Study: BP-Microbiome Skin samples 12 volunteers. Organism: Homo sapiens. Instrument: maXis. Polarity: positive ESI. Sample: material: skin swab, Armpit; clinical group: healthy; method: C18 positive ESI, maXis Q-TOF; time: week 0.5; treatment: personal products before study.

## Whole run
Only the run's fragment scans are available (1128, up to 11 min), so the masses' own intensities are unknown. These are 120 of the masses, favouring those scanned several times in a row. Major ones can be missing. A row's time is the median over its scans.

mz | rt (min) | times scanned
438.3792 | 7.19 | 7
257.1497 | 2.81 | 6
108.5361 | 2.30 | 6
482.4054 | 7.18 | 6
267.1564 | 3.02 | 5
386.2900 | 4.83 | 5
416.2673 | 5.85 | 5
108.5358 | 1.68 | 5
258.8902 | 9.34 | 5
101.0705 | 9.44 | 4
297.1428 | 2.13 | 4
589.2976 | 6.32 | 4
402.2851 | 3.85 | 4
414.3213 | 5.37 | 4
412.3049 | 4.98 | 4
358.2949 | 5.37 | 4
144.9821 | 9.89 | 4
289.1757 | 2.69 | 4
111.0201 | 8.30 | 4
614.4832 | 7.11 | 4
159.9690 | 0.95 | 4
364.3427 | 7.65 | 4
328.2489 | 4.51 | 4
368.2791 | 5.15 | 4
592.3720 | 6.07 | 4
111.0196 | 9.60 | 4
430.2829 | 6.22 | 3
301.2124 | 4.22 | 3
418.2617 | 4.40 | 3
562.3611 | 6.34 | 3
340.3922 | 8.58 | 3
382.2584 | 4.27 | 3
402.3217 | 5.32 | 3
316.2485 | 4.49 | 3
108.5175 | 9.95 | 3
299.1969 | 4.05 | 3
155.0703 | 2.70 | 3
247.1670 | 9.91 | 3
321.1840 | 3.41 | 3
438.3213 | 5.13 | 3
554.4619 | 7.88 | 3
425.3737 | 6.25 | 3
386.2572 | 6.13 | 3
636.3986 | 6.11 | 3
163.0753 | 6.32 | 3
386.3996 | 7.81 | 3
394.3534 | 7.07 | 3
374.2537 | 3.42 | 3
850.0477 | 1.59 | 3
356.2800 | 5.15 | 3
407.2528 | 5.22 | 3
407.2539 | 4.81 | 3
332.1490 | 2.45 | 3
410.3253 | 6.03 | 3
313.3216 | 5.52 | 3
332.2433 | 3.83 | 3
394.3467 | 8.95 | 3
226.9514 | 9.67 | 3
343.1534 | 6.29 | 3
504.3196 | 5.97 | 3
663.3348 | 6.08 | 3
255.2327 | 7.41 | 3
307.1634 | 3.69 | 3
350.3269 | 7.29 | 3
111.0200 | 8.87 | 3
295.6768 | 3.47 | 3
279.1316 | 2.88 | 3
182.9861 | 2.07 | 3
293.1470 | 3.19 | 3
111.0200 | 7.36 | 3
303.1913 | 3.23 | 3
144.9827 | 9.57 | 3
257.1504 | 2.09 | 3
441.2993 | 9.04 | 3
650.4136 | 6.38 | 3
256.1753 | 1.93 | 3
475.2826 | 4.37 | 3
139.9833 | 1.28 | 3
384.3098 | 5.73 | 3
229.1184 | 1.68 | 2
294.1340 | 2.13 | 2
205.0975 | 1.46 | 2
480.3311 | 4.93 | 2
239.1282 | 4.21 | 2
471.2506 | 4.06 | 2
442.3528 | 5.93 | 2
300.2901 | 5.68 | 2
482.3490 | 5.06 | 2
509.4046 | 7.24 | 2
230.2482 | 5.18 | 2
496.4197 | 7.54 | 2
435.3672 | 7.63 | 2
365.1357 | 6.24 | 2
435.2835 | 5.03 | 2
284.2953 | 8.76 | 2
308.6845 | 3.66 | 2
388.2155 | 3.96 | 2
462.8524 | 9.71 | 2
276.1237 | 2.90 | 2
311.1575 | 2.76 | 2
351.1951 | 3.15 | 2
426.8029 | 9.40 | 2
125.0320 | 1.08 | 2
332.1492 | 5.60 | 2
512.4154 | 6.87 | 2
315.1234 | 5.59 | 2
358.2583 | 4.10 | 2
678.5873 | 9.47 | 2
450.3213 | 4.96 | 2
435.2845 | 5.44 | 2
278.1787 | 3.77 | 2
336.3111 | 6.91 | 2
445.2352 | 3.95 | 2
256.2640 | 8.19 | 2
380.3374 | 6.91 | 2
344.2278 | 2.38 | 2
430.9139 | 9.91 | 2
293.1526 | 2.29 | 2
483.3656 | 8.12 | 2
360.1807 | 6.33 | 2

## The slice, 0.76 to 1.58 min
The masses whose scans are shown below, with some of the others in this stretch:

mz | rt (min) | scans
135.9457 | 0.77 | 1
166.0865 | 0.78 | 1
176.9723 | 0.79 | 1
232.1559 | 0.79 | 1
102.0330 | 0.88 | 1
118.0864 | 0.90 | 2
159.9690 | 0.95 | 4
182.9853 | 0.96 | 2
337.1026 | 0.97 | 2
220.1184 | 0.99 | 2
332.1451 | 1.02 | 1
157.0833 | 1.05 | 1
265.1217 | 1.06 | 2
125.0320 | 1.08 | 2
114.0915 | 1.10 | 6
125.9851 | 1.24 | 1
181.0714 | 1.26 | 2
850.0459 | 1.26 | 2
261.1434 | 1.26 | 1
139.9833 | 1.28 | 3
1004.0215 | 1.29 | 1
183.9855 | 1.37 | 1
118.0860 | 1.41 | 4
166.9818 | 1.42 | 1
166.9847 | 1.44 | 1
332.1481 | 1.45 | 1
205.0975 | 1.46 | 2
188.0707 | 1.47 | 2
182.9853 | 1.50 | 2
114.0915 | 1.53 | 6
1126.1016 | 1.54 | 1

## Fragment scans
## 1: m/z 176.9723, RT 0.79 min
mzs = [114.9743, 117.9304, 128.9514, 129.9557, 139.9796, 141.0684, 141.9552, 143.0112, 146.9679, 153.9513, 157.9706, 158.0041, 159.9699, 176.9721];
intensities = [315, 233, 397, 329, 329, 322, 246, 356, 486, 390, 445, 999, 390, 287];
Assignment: Tentative composition CH7O6P2+. This scan alone may not settle the call. Some main peaks are unassigned, so the spectrum may be mixed.

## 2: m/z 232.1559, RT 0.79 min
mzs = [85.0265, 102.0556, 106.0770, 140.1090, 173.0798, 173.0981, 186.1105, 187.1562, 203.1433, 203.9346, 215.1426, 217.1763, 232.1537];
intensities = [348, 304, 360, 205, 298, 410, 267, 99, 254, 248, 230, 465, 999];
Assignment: Ion formula C11H22NO4+; adduct and structure open. This scan alone may not settle the call.

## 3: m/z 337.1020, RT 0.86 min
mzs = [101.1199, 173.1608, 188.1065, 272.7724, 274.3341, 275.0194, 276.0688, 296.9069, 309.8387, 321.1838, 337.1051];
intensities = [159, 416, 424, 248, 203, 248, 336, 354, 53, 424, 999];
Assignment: Ion formula C18H18NaO5+; adduct and structure open. This ion alone may not settle the call. Some main peaks are unassigned, so the spectrum may be mixed.

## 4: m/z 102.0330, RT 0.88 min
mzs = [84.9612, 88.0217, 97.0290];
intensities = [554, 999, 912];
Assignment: Tentative composition C7H4N+. May be an in-source fragment. Some main peaks are unassigned, so the spectrum may be mixed.

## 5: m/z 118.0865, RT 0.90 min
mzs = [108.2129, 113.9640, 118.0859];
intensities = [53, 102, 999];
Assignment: Tentative composition C5H12NO2+. This scan alone may not settle the call.

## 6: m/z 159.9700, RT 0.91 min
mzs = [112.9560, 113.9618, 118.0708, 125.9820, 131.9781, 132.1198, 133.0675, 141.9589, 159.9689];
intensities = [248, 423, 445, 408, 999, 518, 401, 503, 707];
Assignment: Tentative composition C4H2NO4S+. This scan alone may not settle the call.

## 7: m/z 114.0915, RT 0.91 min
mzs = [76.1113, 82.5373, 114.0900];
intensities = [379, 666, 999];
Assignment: Tentative composition C6H12NO+. This scan alone may not settle the call. Some main peaks are unassigned, so the spectrum may be mixed.

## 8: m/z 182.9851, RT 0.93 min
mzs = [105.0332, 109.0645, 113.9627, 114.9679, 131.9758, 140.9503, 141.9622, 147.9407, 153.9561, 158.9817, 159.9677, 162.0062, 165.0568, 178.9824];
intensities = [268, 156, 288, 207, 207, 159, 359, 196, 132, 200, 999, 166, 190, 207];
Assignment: Reads as inorganic or metal-containing ion. This scan alone may not settle the call. Confidence 0.78.

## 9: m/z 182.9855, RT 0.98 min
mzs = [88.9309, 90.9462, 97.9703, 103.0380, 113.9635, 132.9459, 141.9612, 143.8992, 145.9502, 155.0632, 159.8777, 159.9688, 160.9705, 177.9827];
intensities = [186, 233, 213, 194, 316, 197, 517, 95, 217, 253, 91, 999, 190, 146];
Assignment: Reads as inorganic or metal-containing ion. Confidence 0.80.

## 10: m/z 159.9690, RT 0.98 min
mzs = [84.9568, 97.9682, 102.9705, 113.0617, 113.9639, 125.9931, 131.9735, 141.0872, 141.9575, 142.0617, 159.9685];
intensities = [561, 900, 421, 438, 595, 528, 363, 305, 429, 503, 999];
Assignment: Tentative composition C4H2NO4S+. This scan alone may not settle the call.

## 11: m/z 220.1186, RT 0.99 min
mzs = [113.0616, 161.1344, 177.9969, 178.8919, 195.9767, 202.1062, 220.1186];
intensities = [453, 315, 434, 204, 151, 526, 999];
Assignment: Tentatively pantothenic acid, CC(C)(CO)C(O)C(=O)NCCC(=O)O or a related isomer (C9H17NO5, [M+H]+).

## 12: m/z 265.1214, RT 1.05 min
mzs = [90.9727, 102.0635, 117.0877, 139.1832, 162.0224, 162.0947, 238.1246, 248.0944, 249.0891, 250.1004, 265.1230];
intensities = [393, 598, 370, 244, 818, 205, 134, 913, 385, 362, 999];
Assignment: Tentative composition C10H21N2O4S+. This scan alone may not settle the call. Confidence 0.78.
Peak assignments:
265.1230 precursor
249.0891 C9H17N2O4S+ (loss of CH4)
248.0944 C10H18NO4S+ (loss of NH3)
162.0947 C7H16NOS+ (loss of C3H5NO3)
162.0224 C5H8NO3S+ (loss of C5H13NO)

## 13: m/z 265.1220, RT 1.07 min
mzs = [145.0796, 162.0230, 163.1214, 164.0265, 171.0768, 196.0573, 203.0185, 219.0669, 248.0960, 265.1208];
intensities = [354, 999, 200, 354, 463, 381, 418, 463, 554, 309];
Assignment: Tentative composition C10H21N2O4S+. This scan alone may not settle the call. Confidence 0.78.
Peak assignments:
265.1208 precursor
248.0960 C10H18NO4S+ (loss of NH3)
219.0669 C9H15O4S+ (loss of CH6N2)
171.0768 C7H11N2O3+
163.1214 C10H15N2+
162.0230 C5H8NO3S+ (loss of C5H13NO)
145.0796 C6H13N2S+ (loss of C4H8O4)

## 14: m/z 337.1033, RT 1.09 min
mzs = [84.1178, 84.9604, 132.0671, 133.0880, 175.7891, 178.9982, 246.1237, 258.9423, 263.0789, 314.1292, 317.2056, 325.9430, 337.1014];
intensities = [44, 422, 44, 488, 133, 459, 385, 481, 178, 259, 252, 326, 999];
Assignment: Tentative composition C18H18NaO5+. This ion alone may not settle the call. Some main peaks are unassigned, so the spectrum may be mixed.

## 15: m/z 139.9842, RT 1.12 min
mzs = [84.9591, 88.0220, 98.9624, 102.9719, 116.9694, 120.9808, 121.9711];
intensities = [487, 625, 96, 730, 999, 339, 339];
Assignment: Reads as inorganic or metal-containing ion. Confidence 0.80.

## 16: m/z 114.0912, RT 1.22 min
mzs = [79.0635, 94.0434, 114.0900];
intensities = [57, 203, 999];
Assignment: Tentative composition C6H12NO+. This scan alone may not settle the call.

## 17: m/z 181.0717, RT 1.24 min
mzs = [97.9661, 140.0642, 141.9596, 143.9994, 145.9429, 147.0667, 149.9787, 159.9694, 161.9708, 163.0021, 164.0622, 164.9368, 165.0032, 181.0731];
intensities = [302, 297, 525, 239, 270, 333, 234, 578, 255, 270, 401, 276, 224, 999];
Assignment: Tentative composition C7H9N4O2+. This spectrum alone may not be enough to confirm it. Some main peaks are unassigned, so the spectrum may be mixed.

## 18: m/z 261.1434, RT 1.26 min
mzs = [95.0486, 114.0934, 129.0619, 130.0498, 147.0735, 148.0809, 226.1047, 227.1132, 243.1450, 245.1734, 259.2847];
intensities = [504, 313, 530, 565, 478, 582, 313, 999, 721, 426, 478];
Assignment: Tentative composition C11H21N2O5+. This scan alone may not settle the call.

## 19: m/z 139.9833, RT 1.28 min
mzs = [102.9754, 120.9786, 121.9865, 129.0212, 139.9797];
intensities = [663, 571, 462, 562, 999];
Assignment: Reads as inorganic or metal-containing ion. This scan alone may not settle the call. Confidence 0.76.

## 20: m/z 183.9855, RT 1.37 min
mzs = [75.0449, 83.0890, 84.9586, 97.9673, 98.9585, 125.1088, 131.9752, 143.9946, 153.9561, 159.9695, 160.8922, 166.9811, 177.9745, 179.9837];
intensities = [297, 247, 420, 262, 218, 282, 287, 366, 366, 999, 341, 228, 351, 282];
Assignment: Reads as inorganic or metal-containing ion. This scan alone may not settle the call. Confidence 0.77.

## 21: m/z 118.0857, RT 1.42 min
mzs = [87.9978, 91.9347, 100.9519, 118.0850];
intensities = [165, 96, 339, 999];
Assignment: Tentative composition C5H12NO2+. This scan alone may not settle the call.

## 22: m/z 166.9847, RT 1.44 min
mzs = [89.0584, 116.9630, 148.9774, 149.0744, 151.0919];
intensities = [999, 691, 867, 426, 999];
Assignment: Reads as inorganic or metal-containing ion. This scan alone may not settle the call. Confidence 0.57.

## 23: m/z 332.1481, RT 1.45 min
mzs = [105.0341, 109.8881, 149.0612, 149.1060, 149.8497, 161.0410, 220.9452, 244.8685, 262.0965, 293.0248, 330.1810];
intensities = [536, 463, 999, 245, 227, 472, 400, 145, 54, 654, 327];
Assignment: Ion formula C18H22NO5+; adduct and structure open. This scan alone may not settle the call. Some main peaks are unassigned, so the spectrum may be mixed.

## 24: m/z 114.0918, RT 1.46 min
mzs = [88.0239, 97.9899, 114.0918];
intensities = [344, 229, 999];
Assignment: Ion formula C6H12NO+; adduct and structure open. This scan alone may not settle the call.

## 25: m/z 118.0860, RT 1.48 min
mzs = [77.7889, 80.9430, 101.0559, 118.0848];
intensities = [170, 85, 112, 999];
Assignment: Tentative composition C5H12NO2+. This scan alone may not settle the call.

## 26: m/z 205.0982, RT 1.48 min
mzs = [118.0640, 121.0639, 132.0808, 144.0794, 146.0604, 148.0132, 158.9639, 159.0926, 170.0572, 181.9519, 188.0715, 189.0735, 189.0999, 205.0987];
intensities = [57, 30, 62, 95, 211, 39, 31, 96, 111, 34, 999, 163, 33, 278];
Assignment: [M+H]+ of C11H12N2O2, probably Tryptophan, NC(Cc1c[nH]c2ccccc12)C(=O)O. Confidence 0.82. Likely class: Indoles and derivatives.
Structure candidates for C11H12N2O2 [M+H]+, most likely first:
Tryptophan, NC(Cc1c[nH]c2ccccc12)C(=O)O (0.82)
something else (0.18)
Peak assignments:
205.0987 precursor
188.0715 C11H10NO2+ (loss of NH3)
159.0926 C10H11N2+ tryptophan immonium
146.0604 C9H8NO+ (loss of C2H5NO)
144.0794 C10H10N+ (loss of CH3NO2)
132.0808 C9H10N+ from *Cc1c[nH]c2ccccc12
118.0640 C8H8N+ from *c1c[nH]c2ccccc12

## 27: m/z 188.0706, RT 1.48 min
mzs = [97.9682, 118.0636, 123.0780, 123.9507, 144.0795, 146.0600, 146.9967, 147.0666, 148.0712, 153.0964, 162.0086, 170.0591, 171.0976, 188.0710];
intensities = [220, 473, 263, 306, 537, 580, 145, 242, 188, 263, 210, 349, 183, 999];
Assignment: Elutes with scan 26, and the two masses fit one molecule, C11H12N2O2, as [M+H]+ there and [M+H-NH3]+ here. So this ion is probably C11H10NO2+.
Peak assignments:
188.0710 precursor
170.0591 C11H8NO+ (loss of H2O)
146.0600 C9H8NO+ (loss of C2H2O)
144.0795 C10H10N+ (loss of CO2)
118.0636 C8H8N+ (loss of C3H2O2)

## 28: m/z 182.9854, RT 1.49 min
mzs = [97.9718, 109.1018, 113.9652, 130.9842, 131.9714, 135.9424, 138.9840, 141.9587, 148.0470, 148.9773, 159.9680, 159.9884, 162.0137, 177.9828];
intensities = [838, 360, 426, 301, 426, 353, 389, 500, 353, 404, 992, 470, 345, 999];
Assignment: Reads as inorganic or metal-containing ion. This scan alone may not settle the call. Confidence 0.78.

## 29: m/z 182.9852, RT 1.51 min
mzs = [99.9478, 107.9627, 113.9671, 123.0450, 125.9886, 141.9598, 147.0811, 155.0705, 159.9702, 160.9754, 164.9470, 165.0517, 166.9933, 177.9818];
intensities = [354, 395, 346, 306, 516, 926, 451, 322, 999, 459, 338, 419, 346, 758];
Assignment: Reads as inorganic or metal-containing ion. This scan alone may not settle the call. Confidence 0.78.

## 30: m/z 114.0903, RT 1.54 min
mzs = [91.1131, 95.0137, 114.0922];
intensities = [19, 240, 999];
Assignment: Tentative composition C6H12NO+. This scan alone may not settle the call.

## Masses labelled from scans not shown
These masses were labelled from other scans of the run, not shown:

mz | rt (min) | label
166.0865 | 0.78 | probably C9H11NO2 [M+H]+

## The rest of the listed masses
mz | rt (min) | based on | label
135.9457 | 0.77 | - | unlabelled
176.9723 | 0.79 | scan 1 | tentatively CH7O6P2+ (the spectrum may be mixed)
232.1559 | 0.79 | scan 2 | probably C11H22NO4+
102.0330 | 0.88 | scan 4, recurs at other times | tentatively C7H4N+ (the spectrum may be mixed) (perhaps background, or a peak's tail)
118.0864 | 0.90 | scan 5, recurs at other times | tentatively C5H12NO2+ (perhaps background, or a peak's tail)
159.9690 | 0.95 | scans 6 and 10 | tentatively C4H2NO4S+
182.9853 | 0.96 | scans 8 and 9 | probably an inorganic or metal-containing ion
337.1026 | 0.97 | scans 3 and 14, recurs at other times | probably C18H18NaO5+ (the spectrum may be mixed) (perhaps background, or a peak's tail)
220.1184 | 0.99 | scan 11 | tentatively pantothenic acid or an isomer, C9H17NO5 [M+H]+
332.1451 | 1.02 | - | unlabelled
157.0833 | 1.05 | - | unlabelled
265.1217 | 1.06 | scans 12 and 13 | tentatively C10H21N2O4S+
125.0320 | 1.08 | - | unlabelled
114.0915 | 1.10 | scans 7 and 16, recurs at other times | tentatively C6H12NO+ (the spectrum may be mixed) (perhaps background, or a peak's tail)
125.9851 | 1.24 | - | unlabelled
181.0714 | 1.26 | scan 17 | tentatively C7H9N4O2+ (the spectrum may be mixed)
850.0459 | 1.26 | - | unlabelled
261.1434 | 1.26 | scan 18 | tentatively C11H21N2O5+
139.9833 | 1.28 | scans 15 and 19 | probably an inorganic or metal-containing ion
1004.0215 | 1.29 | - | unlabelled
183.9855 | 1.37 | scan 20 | probably an inorganic or metal-containing ion
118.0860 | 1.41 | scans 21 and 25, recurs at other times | tentatively C5H12NO2+ (perhaps background, or a peak's tail)
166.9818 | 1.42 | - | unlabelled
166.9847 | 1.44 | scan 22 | probably an inorganic or metal-containing ion
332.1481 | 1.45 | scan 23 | probably C18H22NO5+ (the spectrum may be mixed)
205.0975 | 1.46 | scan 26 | likely Tryptophan, C11H12N2O2 [M+H]+
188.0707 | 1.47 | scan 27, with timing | probably [M+H-NH3]+ of the molecule that gives 205.0975 (likely Tryptophan)
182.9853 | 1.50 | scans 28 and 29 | probably an inorganic or metal-containing ion
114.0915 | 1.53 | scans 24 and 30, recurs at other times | probably C6H12NO+ (perhaps background, or a peak's tail)
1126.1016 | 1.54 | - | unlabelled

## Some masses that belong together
- At 1.46 min, 2 masses probably come from one molecule, likely Tryptophan (C11H12N2O2): 205.0975 [M+H]+ and 188.0707 [M+H-NH3]+.